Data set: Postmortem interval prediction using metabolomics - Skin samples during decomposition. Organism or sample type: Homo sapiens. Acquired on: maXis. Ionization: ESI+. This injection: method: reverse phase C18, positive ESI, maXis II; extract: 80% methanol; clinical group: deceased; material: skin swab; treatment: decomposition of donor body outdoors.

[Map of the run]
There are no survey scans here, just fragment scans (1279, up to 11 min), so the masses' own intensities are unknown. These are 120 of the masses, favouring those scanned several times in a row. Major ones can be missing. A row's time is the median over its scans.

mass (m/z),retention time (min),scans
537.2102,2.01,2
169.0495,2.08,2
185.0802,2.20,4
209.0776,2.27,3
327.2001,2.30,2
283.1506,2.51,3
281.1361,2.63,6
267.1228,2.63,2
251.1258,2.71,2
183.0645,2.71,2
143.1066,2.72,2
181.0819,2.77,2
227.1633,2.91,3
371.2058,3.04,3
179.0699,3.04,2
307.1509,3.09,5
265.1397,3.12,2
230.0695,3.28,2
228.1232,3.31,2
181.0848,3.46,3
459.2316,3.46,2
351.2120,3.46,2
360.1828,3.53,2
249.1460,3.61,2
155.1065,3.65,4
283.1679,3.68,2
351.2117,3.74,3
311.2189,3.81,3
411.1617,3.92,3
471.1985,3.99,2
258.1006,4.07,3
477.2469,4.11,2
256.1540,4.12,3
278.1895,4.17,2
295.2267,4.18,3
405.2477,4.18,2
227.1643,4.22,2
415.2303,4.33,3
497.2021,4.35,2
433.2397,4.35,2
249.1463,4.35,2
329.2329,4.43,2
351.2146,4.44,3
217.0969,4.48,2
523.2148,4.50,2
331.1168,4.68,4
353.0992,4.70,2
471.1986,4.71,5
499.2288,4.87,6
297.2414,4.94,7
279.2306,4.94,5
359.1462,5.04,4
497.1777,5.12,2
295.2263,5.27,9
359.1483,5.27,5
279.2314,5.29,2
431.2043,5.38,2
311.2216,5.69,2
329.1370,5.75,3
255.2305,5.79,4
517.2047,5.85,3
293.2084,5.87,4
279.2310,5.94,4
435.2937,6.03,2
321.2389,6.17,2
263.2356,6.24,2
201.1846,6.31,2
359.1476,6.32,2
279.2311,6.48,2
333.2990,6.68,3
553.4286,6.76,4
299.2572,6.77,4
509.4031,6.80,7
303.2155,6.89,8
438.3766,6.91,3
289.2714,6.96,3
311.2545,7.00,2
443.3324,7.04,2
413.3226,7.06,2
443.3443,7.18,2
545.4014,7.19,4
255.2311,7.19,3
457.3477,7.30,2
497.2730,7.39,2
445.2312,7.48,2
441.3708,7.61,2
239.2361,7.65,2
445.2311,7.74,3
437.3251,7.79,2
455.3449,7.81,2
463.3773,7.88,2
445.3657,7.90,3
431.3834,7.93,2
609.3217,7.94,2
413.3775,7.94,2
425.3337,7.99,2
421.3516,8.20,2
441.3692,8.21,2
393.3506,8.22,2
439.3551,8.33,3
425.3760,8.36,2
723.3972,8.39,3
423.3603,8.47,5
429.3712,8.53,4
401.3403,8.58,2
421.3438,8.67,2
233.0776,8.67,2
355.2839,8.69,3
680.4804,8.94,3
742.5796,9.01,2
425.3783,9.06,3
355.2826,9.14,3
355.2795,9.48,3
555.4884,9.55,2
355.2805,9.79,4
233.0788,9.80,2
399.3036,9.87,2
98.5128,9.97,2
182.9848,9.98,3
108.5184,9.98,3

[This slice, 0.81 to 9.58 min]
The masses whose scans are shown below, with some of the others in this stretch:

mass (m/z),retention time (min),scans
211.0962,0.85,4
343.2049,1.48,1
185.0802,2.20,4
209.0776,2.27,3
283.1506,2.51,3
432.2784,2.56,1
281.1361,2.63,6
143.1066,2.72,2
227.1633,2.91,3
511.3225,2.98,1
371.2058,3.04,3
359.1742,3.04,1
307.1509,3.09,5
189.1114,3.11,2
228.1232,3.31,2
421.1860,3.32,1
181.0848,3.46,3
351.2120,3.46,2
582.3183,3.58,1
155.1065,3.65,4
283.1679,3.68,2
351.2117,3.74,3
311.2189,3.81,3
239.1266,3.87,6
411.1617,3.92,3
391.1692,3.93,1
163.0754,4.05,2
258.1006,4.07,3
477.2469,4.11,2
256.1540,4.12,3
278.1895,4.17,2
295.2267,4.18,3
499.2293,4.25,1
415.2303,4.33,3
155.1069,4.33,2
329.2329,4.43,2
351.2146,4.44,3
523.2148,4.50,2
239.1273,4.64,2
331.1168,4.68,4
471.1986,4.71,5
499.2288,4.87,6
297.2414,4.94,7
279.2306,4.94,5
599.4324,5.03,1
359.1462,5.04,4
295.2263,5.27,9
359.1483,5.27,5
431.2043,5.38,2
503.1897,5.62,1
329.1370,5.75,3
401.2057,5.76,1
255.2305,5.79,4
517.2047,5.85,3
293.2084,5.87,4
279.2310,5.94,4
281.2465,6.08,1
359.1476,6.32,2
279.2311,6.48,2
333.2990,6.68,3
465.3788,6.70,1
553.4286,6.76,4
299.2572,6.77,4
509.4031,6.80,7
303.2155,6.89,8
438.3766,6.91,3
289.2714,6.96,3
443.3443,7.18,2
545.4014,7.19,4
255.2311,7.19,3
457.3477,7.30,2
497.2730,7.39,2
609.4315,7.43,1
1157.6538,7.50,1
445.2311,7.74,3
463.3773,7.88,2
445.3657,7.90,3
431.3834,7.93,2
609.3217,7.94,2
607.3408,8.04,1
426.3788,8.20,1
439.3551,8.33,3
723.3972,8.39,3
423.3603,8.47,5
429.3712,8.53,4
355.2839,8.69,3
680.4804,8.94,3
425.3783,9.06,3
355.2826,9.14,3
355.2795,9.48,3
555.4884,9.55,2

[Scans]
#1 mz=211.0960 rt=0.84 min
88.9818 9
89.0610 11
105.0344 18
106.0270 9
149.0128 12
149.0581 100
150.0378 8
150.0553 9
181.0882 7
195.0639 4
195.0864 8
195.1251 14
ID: Likely formula C11H14O4 ([M+H]+, ion C11H15O4+). Class: Benzene and substituted derivatives.
Annotated peaks: 89.0610 C4H9O2+; 105.0344 C7H5O+; 149.0581 C9H9O2+; 195.0639 C10H11O4+
Structure candidates for C11H14O4 [M+H]+, most likely first: 2-(2-Hydroxyethoxy)ethyl benzoate, O=C(OCCOCCO)c1ccccc1, p=0.52; other, p=0.48

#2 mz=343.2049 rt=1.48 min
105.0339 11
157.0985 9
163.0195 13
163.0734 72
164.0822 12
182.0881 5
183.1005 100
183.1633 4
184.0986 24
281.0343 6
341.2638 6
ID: The ion is C16H32NaO6+.
Annotated peaks: 105.0339 C7H5O+

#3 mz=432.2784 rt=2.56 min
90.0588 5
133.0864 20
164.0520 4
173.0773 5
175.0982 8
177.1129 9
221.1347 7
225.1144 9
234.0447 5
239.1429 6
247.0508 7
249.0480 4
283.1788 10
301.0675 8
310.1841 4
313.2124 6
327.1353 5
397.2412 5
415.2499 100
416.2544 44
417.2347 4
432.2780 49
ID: The ion is C18H42NO10+. Another ion of the same compound would help confirm this.
Annotated peaks: 133.0864 C6H13O3+; 175.0982 C8H15O4+; 177.1129 C8H17O4+; 221.1347 C17H17+; 234.0447 C4H12NO10+; 397.2412 C18H37O9+; 415.2499 C18H39O10+; 432.2780 C18H42NO10+ (precursor)

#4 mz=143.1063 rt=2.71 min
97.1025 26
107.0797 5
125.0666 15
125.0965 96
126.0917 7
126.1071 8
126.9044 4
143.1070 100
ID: Likely formula C8H14O2 ([M+H]+, ion C8H15O2+).
Annotated peaks: 97.1025 C7H13+; 125.0965 C8H13O+; 143.1070 C8H15O2+ (precursor)
Structure candidates for C8H14O2 [M+H]+, most likely first: CCCC1CCCC(=O)O1, p=0.15; gamma-Octanolactone, CCCCC1CCC(=O)O1, p=0.08; hex-2-enyl acetate, CCCC=CCOC(C)=O, p=0.04; other, p=0.73

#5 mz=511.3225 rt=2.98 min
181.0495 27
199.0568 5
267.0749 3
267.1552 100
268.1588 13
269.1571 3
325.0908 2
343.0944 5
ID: The ion is C26H48NaO8+.
Annotated peaks: 181.0495 C9H9O4+; 199.0568 C7H12NaO5+; 267.1552 C13H24NaO4+

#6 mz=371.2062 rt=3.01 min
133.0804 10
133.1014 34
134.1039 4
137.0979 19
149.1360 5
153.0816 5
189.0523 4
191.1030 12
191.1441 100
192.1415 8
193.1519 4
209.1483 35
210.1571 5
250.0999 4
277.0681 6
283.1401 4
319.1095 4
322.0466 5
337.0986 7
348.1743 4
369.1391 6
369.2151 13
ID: The ion is C19H31O7+.
Annotated peaks: 133.1014 C10H13+; 137.0979 C9H13O+; 191.1441 C13H19O+

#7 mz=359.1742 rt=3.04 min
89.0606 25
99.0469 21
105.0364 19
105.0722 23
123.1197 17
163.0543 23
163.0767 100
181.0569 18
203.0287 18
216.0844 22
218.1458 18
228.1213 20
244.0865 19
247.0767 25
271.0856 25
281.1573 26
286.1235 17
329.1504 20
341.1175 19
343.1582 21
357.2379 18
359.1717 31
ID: Fragments with one fitting formula: 89.0606 C4H9O2+. Often a marker: 89.0606 (polyethylene glycol unit); isomers are possible.

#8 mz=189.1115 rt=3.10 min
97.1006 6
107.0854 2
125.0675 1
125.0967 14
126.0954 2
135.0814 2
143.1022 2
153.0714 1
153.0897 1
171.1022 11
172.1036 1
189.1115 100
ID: [M+H]+ of Azelaic acid (C9H16O4); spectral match. O=C(O)CCCCCCCC(=O)O In shorthand, FA 9:1;O2. Class: Lipids and lipid-like molecules / Fatty Acyls.
Annotated peaks: 97.1006 C7H13+; 107.0854 C8H11+; 125.0967 C8H13O+; 135.0814 C9H11O+; 153.0897 C9H13O2+; 171.1022 C9H15O3+; 189.1115 C9H17O4+ (precursor)

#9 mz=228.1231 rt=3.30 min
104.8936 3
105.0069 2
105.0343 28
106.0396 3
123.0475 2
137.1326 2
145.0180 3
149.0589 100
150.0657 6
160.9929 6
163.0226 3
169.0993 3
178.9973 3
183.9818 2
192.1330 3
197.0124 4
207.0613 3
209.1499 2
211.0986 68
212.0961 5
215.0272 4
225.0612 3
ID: Likely 2-(2-Hydroxyethoxy)ethyl benzoate, O=C(OCCOCCO)c1ccccc1 (C11H14O4, [M+NH4]+). A better scan would help confirm this.
Annotated peaks: 105.0343 C7H5O+ benzoyl; 149.0589 C9H9O2+; 211.0986 C11H15O4+
Structure candidates for C11H14O4 [M+NH4]+, most likely first: 2-(2-Hydroxyethoxy)ethyl benzoate, O=C(OCCOCCO)c1ccccc1, p=0.71; other, p=0.29

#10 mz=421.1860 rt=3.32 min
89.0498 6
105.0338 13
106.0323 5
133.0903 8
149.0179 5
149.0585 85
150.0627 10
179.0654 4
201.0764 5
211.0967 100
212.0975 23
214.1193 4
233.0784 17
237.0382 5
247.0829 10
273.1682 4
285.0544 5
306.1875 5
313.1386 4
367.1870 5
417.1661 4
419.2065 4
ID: Comes out with scan 9, and the two masses fit one molecule, C11H14O4, as [M+NH4]+ there and [2M+H]+ here. That would make the ion C22H29O8+.
Annotated peaks: 105.0338 C7H5O+; 149.0585 C9H9O2+; 201.0764 C9H13O5+; 211.0967 C11H15O4+; 233.0784 C13H13O4+; 237.0382 C11H9O6+; 247.0829 C10H15O7+

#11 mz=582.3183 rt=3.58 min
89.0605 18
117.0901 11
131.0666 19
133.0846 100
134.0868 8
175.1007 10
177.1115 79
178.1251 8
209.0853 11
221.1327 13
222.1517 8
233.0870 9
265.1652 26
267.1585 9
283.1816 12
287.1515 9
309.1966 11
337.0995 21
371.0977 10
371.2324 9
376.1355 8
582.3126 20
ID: Fragments with one fitting formula: 89.0605 C4H9O2+. Often a marker: 89.0605 (polyethylene glycol unit); isomers are possible.

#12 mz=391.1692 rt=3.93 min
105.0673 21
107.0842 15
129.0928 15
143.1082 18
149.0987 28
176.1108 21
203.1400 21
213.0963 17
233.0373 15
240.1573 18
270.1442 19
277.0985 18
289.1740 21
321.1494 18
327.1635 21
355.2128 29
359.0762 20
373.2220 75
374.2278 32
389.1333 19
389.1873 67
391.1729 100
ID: Fragments with one fitting formula: 143.1082 C8H15O2+, 129.0928 C7H13O2+.

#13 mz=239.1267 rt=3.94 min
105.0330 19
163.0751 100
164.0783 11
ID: Likely formula C13H18O4 ([M+H]+, ion C13H19O4+). Class: Benzene and substituted derivatives.
Annotated peaks: 105.0330 C7H5O+; 163.0751 C10H11O2+

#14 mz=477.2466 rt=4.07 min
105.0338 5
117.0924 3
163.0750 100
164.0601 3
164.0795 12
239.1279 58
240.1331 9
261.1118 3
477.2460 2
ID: The ion is C26H37O8+. Class: Benzene and substituted derivatives.
Annotated peaks: 105.0338 C7H5O+; 163.0750 C10H11O2+; 239.1279 C13H19O4+; 477.2460 C26H37O8+ (precursor)

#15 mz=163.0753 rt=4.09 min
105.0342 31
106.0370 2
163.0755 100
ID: The ion is C10H11O2+. May be an in-source fragment.
Annotated peaks: 105.0342 C7H5O+; 163.0755 C10H11O2+ (precursor)

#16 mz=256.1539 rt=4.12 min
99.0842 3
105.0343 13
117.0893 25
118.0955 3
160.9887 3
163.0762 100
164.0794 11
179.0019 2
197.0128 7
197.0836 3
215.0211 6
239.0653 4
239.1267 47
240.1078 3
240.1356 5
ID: Likely formula C13H18O4 ([M+NH4]+, ion C13H22NO4+). Class: Benzene and substituted derivatives.
Annotated peaks: 105.0343 C7H5O+; 117.0893 C6H13O2+; 163.0762 C10H11O2+; 239.1267 C13H19O4+
Structure candidates for C13H18O4 [M+NH4]+, most likely first: 1-(2-hydroxypropoxy)propan-2-yl benzoate, CC(O)COCC(C)OC(=O)c1ccccc1, p=0.28; 1-(1-hydroxypropan-2-yloxy)propan-2-yl benzoate, CC(CO)OCC(C)OC(=O)c1ccccc1, p=0.09; 2-(2-hydroxypropoxy)propyl benzoate, CC(O)COC(C)COC(=O)c1ccccc1, p=0.07; 2-(1-hydroxypropan-2-yloxy)propyl benzoate, CC(CO)OC(C)COC(=O)c1ccccc1, p=0.03; other, p=0.53

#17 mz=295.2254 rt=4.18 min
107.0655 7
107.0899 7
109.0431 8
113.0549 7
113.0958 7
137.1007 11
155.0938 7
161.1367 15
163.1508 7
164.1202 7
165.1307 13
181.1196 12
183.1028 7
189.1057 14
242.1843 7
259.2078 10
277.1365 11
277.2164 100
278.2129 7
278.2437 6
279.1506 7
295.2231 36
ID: The ion is C18H31O3+.
Annotated peaks: 113.0958 C7H13O+; 183.1028 C10H15O3+; 259.2078 C18H27O+; 277.2164 C18H29O2+
Structure candidates for C18H30O3 [M+H]+, most likely first: 8-(5-hexylfuran-2-yl)octanoic acid, CCCCCCc1ccc(CCCCCCCC(=O)O)o1, p=0.06; 5-pentyl-2-furannonanoic acid, CCCCCc1ccc(CCCCCCCCC(=O)O)o1, p=0.03; other, p=0.91

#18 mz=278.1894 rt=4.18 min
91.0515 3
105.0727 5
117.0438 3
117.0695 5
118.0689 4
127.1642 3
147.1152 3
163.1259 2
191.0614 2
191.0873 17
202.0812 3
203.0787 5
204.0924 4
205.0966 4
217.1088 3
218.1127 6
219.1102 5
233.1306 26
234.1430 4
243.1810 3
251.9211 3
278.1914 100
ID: The ion is C20H24N+.
Annotated peaks: 117.0695 C9H9+; 147.1152 C11H15+; 191.0873 C15H11+; 233.1306 C18H17+; 278.1914 C20H24N+ (precursor)

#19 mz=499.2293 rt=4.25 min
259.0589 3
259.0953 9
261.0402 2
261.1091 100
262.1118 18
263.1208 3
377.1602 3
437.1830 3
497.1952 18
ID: The ion is C26H36NaO8+.
Annotated peaks: 261.1091 C13H18NaO4+

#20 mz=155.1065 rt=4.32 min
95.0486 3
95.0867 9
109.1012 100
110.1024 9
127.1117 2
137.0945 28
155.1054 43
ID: Likely formula C9H14O2 ([M+H]+, ion C9H15O2+).
Annotated peaks: 95.0867 C7H11+; 109.1012 C8H13+; 137.0945 C9H13O+; 155.1054 C9H15O2+ (precursor)
Structure candidates for C9H14O2 [M+H]+, most likely first: 2-nonen-4-olide, CCCCCC1C=CC(=O)O1, p=0.43; 2-butan-2-yl-2,3-dihydropyran-6-one, CCC(C)C1CC=CC(=O)O1, p=0.05; 2-butyl-3-methyl-2H-furan-5-one, CCCCC1OC(=O)C=C1C, p=0.03; other, p=0.49

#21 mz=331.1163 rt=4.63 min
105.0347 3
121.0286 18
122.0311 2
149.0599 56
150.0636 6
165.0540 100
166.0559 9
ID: Likely formula C18H18O6 ([M+H]+, ion C18H19O6+). Class: Benzene and substituted derivatives.
Annotated peaks: 121.0286 C7H5O2+; 149.0599 C9H9O2+; 165.0540 C9H9O3+
Structure candidates for C18H18O6 [M+H]+, most likely first: O=C(OCCOCCOC(=O)c1ccc(O)cc1)c1ccccc1 (in silico), p=0.15; O=C(OCCOCCOC(=O)c1ccccc1O)c1ccccc1 (in silico), p=0.03; other, p=0.82

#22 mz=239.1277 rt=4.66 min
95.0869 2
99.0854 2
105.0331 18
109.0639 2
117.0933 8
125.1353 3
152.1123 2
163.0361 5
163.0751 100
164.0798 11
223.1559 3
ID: Likely formula C13H18O4 ([M+H]+, ion C13H19O4+).
Annotated peaks: 105.0331 C7H5O+; 163.0751 C10H11O2+

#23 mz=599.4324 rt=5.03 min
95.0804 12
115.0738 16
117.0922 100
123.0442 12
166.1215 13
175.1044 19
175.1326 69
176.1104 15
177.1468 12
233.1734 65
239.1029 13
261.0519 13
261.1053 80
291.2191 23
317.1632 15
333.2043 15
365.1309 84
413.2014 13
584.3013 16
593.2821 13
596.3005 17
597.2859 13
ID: [M+H]+ of C30H62O11; a weak lead is PPG (10), CC(O)COC(C)COC(C)COC(C)COC(C)COC(C)COC(C)COC(C)COC(C)COC(C)CO or something close to it. Much of the strong signal is not assigned to this ion.

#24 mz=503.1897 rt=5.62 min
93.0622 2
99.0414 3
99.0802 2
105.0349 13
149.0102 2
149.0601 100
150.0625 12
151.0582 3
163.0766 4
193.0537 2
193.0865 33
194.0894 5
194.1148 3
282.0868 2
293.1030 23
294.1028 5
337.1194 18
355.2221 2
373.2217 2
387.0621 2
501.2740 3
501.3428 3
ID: Likely formula C26H30O10 ([M+H]+, ion C26H31O10+).
Annotated peaks: 105.0349 C7H5O+; 149.0601 C9H9O2+; 193.0865 C11H13O3+; 293.1030 C15H17O6+; 337.1194 C24H17O2+
Structure candidates for C26H30O10 [M+H]+, most likely first: O=C(CCC(=O)OCCOCCOC(=O)c1ccccc1)OCCOCCOC(=O)c1ccccc1 (in silico), p=0.22; other, p=0.78

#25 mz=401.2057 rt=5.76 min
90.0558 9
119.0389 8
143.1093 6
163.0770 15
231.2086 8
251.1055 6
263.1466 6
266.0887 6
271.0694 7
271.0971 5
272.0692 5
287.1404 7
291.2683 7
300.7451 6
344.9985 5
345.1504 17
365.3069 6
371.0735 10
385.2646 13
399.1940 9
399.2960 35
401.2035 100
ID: Ion formula probably C22H29N2O5+. Another ion of the same compound would help confirm this.

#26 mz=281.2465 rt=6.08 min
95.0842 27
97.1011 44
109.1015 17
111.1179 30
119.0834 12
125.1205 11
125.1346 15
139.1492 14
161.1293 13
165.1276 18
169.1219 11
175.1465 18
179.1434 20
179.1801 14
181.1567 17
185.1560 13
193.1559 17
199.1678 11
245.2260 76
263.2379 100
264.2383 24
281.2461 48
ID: The ion is C18H33O2+. Class: Fatty Acyls.
Annotated peaks: 95.0842 C7H11+; 97.1011 C7H13+; 109.1015 C8H13+; 111.1179 C8H15+; 139.1492 C10H19+; 165.1276 C11H17O+; 169.1219 C10H17O2+; 179.1434 C12H19O+; 179.1801 C13H23+; 199.1678 C12H23O2+; 245.2260 C18H29+; 263.2379 C18H31O+; 281.2461 C18H33O2+ (precursor)

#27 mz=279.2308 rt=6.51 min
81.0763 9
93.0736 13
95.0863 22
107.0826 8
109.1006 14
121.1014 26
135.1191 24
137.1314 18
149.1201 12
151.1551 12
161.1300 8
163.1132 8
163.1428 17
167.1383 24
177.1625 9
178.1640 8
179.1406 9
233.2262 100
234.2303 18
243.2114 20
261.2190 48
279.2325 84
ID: The ion is C18H31O2+.
Annotated peaks: 95.0863 C7H11+; 109.1006 C8H13+; 121.1014 C9H13+; 137.1314 C10H17+; 163.1132 C11H15O+; 177.1625 C13H21+; 233.2262 C17H29+; 243.2114 C18H27+; 261.2190 C18H29O+; 279.2325 C18H31O2+ (precursor)

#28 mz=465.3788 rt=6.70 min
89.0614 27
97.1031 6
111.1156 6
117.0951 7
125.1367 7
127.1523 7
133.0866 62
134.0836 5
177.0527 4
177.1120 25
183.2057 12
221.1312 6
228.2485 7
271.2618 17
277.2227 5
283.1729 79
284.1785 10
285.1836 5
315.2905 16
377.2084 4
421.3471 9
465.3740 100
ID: Likely formula C25H52O7 ([M+H]+, ion C25H53O7+).
Annotated peaks: 111.1156 C8H15+; 271.2618 C17H35O2+; 283.1729 C12H27O7+; 315.2905 C19H39O3+; 465.3740 C25H53O7+ (precursor)
Structure candidates for C25H52O7 [M+H]+, most likely first: CCCCCCCCCCCCCOCCOCCOCCOCCOCCOCCO, p=0.34; CC(C)CCCCCCCCCCOCCOCCOCCOCCOCCOCCO, p=0.13; other, p=0.53

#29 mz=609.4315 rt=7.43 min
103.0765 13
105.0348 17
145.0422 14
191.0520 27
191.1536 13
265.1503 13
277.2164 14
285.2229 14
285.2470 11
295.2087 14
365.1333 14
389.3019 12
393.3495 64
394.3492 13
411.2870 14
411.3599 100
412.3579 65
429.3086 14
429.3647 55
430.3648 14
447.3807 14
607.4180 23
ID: Ion formula probably C35H61O8+. A better scan would help confirm this.

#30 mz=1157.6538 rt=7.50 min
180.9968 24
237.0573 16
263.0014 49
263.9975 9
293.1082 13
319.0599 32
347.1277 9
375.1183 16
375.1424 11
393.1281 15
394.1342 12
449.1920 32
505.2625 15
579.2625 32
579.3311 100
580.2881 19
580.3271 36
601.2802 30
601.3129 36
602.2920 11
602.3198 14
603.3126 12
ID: Ion formula probably C56H103O20P2+. Another ion of the same compound would help confirm this. Much of the strong signal is not assigned to this ion.

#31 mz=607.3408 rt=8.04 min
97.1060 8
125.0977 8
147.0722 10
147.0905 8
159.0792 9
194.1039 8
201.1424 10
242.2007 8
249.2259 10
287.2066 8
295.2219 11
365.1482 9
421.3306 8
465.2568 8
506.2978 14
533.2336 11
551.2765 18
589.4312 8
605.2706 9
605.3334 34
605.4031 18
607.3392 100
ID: Precursor loses C4H8 to 551.2765. Fragments with one fitting formula: 125.0977 C8H13O+.

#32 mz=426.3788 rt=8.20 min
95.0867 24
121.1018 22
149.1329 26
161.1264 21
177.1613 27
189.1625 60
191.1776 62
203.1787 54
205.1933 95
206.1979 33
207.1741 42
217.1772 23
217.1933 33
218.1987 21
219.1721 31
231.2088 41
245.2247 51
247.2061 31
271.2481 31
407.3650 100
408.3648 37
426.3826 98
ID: Ion formula probably C30H49O+. The selected precursor is its M+1 isotope peak.

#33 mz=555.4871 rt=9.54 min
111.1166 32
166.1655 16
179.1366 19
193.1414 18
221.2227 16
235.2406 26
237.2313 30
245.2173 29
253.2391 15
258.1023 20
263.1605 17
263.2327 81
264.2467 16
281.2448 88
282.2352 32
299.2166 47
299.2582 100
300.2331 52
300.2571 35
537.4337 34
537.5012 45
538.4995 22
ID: Fragments with one fitting formula: 111.1166 C8H15+.

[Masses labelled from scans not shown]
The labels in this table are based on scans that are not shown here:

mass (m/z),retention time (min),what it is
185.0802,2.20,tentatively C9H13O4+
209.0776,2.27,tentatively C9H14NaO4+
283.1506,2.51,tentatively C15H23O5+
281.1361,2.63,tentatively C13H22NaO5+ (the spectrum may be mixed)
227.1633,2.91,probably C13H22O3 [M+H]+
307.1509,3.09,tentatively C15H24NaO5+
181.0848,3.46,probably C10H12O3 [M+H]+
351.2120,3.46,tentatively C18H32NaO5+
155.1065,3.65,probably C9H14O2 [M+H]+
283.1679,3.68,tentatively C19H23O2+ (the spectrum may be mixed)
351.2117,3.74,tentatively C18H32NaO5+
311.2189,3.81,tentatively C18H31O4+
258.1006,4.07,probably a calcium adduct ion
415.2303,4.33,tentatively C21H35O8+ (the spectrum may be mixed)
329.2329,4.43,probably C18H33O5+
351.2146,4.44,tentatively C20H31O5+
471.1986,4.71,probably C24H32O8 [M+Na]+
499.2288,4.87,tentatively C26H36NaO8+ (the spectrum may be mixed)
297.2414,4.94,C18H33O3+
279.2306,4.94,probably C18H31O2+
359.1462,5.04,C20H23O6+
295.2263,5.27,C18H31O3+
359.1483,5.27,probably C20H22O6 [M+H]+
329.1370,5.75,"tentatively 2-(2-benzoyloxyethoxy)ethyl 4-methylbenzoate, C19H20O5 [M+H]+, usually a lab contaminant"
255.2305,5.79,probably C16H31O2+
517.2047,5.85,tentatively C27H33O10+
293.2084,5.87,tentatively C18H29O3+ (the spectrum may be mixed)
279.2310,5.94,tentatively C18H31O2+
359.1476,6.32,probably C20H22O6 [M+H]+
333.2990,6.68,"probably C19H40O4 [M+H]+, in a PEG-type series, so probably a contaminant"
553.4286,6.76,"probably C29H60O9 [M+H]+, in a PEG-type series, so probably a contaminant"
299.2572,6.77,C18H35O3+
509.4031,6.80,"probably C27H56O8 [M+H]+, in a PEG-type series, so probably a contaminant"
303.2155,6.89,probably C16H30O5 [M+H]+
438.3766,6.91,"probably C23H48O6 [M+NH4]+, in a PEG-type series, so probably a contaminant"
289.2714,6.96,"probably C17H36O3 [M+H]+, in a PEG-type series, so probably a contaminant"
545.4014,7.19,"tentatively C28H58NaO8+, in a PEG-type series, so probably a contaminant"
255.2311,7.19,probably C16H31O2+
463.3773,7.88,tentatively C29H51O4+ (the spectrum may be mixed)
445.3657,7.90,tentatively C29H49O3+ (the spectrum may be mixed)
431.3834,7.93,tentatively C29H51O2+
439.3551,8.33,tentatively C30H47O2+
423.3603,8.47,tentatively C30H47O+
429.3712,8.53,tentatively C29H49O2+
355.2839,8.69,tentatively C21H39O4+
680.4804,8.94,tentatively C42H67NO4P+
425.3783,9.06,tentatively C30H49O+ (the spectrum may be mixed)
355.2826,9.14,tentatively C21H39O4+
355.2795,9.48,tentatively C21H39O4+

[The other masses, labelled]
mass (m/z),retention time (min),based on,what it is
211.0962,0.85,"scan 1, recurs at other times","probably C11H14O4 [M+H]+ (perhaps background, or a peak's tail)"
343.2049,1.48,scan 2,C16H32NaO6+
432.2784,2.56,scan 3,probably C18H42NO10+
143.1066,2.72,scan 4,probably C8H14O2 [M+H]+
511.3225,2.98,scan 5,C26H48NaO8+
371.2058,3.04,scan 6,C19H31O7+
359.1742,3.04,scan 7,unlabelled
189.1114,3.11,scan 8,"putatively Azelaic acid, C9H16O4 [M+H]+"
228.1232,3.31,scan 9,"likely 2-(2-Hydroxyethoxy)ethyl benzoate, C11H14O4 [M+NH4]+, usually a lab contaminant"
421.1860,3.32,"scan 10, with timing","probably [2M+H]+ of the molecule that gives 228.1232 (likely 2-(2-Hydroxyethoxy)ethyl benzoate), usually a lab contaminant"
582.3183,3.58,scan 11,unlabelled
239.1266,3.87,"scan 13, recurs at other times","probably C13H18O4 [M+H]+ (perhaps background, or a peak's tail)"
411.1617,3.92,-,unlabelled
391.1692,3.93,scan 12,unlabelled
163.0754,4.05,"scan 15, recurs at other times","C10H11O2+ (perhaps background, or a peak's tail)"
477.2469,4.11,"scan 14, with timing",probably [2M+H]+ of the molecule that gives 256.1540 (C13H18O4)
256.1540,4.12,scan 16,probably C13H18O4 [M+NH4]+
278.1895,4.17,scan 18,C20H24N+
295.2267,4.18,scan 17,C18H31O3+
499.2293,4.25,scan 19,C26H36NaO8+
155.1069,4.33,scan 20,probably C9H14O2 [M+H]+
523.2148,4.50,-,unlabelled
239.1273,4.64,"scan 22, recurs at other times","probably C13H18O4 [M+H]+ (perhaps background, or a peak's tail)"
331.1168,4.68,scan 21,probably C18H18O6 [M+H]+
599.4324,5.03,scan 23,"tentatively PPG (10) or an isomer, C30H62O11 [M+H]+ (the spectrum may be mixed), usually a lab contaminant"
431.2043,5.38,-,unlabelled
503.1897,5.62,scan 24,probably C26H30O10 [M+H]+
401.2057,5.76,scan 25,tentatively C22H29N2O5+
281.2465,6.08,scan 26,C18H33O2+
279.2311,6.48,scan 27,C18H31O2+
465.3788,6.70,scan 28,"probably C25H52O7 [M+H]+, in a PEG-type series, so probably a contaminant"
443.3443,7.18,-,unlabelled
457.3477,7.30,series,"probably a PEG-type polymer or detergent, one of a series with steps of C2H4O"
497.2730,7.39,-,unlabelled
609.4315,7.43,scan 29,tentatively C35H61O8+
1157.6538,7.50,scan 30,tentatively C56H103O20P2+ (the spectrum may be mixed)
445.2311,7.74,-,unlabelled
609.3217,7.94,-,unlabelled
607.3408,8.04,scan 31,unlabelled
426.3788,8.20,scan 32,perhaps an isotope peak of C30H49O+
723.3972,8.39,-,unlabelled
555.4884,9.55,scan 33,unlabelled

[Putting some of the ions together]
- At 3.31 min, 2 masses probably come from one molecule, likely 2-(2-Hydroxyethoxy)ethyl benzoate (C11H14O4), usually a lab contaminant: 228.1232 [M+NH4]+ and 421.1860 [2M+H]+.
- At 4.12 min, 2 masses probably come from one molecule, C13H18O4: 256.1540 [M+NH4]+ and 477.2469 [2M+H]+.